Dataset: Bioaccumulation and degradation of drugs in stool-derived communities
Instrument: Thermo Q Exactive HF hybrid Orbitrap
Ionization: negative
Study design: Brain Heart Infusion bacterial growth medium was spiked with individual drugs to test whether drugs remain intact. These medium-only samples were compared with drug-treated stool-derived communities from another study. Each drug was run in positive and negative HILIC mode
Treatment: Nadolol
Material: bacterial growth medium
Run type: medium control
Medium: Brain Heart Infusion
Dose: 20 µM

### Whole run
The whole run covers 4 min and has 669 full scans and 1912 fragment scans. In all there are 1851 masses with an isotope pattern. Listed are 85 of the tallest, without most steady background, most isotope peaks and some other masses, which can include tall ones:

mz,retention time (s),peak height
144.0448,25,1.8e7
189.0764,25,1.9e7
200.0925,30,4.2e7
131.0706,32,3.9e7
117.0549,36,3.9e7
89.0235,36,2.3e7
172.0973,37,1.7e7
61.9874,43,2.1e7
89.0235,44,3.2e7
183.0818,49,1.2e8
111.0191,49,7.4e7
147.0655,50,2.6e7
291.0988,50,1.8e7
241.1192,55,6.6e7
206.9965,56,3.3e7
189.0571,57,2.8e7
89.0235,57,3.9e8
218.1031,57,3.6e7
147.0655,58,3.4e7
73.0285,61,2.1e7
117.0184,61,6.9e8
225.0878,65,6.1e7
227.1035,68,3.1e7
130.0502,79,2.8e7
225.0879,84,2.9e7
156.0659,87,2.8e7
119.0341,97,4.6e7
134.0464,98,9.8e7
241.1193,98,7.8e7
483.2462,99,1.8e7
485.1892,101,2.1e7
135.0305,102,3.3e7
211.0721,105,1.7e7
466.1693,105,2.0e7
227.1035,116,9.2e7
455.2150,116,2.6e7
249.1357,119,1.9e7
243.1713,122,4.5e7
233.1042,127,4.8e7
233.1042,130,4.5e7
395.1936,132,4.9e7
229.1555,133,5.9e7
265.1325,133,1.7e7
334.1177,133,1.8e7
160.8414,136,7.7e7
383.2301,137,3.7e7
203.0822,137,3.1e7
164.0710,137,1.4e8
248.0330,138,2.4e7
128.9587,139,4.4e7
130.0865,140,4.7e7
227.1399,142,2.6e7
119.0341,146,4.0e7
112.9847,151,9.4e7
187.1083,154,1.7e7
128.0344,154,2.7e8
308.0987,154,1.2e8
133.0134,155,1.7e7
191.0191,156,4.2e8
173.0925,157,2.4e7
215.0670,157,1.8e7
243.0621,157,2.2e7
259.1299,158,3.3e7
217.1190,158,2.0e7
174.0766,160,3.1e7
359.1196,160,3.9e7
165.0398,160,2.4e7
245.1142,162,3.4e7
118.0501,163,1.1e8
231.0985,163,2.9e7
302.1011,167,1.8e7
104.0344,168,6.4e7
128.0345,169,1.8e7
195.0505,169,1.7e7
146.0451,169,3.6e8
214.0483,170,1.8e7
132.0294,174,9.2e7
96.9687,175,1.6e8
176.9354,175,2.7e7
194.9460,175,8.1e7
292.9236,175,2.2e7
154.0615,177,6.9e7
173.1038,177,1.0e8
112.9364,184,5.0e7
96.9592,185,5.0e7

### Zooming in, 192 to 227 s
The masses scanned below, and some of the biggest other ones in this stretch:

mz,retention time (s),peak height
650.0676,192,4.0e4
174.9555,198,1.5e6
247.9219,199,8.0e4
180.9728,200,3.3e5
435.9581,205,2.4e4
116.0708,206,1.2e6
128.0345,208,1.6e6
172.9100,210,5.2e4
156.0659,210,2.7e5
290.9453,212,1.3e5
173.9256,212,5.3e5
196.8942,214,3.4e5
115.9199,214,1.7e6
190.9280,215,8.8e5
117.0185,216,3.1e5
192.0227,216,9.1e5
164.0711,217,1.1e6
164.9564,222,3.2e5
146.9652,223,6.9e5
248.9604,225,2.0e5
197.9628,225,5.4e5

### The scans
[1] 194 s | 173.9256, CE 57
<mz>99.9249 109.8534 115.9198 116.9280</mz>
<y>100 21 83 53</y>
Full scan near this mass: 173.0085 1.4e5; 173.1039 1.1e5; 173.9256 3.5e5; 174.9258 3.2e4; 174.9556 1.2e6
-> Likely metal adduct ion.

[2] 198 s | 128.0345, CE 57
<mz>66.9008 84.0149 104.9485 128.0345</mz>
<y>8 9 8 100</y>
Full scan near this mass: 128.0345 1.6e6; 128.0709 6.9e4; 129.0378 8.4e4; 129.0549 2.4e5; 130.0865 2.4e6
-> Best ion formula, uncertain: C5H6NO3-.

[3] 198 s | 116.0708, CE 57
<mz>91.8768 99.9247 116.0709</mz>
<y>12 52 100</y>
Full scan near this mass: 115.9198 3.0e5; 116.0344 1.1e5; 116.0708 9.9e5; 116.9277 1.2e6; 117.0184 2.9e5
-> The ion is C5H10NO2-. This scan alone may not settle the call.

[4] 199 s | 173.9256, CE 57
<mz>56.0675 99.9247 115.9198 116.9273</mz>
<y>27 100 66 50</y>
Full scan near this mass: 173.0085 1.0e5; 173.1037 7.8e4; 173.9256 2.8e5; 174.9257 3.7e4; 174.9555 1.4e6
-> Likely metal adduct ion.

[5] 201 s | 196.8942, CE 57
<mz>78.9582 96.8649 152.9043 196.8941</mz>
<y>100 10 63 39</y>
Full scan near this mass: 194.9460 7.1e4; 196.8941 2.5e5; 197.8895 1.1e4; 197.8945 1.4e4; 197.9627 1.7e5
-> Likely inorganic or metal-containing ion. This scan alone may not settle the call.

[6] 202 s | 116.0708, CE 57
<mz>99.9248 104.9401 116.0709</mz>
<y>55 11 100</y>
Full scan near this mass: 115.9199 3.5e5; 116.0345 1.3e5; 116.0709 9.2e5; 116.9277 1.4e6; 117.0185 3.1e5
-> The ion is C5H10NO2-. This scan alone may not settle the call.

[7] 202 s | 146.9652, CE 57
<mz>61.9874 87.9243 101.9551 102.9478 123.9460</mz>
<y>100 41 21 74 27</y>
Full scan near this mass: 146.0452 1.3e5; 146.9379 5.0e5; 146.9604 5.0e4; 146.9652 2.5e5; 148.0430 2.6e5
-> Likely inorganic or metal-containing ion. The spectrum may be mixed.

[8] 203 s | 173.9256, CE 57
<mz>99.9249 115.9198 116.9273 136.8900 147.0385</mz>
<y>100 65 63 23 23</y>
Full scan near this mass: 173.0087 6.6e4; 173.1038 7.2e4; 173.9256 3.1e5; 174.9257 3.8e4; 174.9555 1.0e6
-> Likely metal adduct ion.

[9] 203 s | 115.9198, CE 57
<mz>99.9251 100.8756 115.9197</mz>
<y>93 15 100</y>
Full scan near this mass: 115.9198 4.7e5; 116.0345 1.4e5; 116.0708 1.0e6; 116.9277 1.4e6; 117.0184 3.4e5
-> Likely inorganic or metal-containing ion. This scan alone may not settle the call. The spectrum may be mixed.

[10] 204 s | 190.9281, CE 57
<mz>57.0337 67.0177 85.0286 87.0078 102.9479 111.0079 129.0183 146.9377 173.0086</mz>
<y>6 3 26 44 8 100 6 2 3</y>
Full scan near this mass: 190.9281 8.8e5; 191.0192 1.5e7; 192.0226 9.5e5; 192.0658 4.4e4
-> Likely inorganic or metal-containing ion. This scan alone may not settle the call. The spectrum may be mixed.

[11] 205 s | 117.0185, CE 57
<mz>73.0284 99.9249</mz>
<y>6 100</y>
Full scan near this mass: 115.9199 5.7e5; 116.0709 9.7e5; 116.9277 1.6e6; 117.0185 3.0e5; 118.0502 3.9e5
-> The ion is C4H5O4-. The spectrum may be mixed.

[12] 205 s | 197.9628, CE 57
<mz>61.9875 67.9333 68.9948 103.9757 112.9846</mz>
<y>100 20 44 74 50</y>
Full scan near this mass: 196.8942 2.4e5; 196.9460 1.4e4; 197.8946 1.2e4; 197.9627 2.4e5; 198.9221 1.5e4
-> Likely salt cluster ion: C2NO5F3Na-.

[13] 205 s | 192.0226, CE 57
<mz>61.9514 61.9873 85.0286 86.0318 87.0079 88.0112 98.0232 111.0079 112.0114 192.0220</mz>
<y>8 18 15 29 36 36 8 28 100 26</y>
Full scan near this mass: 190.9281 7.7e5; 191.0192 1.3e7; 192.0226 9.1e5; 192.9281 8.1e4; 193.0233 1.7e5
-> The ion is C6H7O7-. What was isolated is the M+1 isotope of that ion.

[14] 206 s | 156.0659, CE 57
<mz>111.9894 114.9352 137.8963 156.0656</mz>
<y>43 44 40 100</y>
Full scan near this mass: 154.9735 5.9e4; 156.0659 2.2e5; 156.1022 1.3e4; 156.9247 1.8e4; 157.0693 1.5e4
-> Best ion formula, uncertain: C7H10NO3-.

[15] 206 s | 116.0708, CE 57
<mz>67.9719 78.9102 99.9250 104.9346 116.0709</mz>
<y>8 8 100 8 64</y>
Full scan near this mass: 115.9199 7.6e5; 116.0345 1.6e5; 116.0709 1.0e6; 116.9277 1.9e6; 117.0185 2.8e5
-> Best ion formula, uncertain: C5H10NO2-. The spectrum may be mixed.

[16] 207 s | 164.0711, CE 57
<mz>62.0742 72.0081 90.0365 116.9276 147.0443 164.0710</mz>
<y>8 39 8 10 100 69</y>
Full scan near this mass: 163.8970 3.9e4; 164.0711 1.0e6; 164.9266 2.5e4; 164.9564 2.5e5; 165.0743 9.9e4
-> Likely Phenylalanine, NC(Cc1ccccc1)C(=O)O (C9H11NO2, [M-H]-). Class: Carboxylic acids and derivatives.
Structure candidates for C9H11NO2 [M-H]-, most likely first:
- Phenylalanine, NC(Cc1ccccc1)C(=O)O (75%)
- none of these (25%)
Assigned peaks:
- m/z 164.0710 C9H10NO2- precursor
- m/z 147.0443 C9H7O2- loss of NH3
- m/z 72.0081 C2H2NO2- loss of C7H8

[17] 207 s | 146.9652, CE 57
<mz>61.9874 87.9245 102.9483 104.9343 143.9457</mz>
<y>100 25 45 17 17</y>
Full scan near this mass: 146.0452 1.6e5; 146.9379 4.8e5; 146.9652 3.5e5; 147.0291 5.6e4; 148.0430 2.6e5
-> Likely inorganic or metal-containing ion. The spectrum may be mixed.

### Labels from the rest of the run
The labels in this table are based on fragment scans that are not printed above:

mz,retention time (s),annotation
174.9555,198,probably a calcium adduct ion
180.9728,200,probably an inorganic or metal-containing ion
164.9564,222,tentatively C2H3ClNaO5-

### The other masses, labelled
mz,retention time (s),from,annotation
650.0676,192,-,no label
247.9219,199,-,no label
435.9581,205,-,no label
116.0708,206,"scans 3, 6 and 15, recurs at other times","probably C5H10NO2- (perhaps background, or a peak's tail)"
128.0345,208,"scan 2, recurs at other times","tentatively C5H6NO3- (perhaps background, or a peak's tail)"
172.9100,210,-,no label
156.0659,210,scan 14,tentatively C7H10NO3-
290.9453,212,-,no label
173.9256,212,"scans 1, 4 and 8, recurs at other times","probably a metal adduct ion (perhaps background, or a peak's tail)"
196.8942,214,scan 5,probably an inorganic or metal-containing ion
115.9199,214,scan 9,probably an inorganic or metal-containing ion
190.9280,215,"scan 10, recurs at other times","probably an inorganic or metal-containing ion (perhaps background, or a peak's tail)"
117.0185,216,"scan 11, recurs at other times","probably C4H5O4- (the spectrum may be mixed) (perhaps background, or a peak's tail)"
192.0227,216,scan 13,perhaps an isotope peak of C6H7O7-
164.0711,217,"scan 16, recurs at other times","likely Phenylalanine, C9H11NO2 [M-H]- (perhaps background, or a peak's tail)"
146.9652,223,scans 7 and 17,probably an inorganic or metal-containing ion
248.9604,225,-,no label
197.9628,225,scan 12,probably a salt cluster ion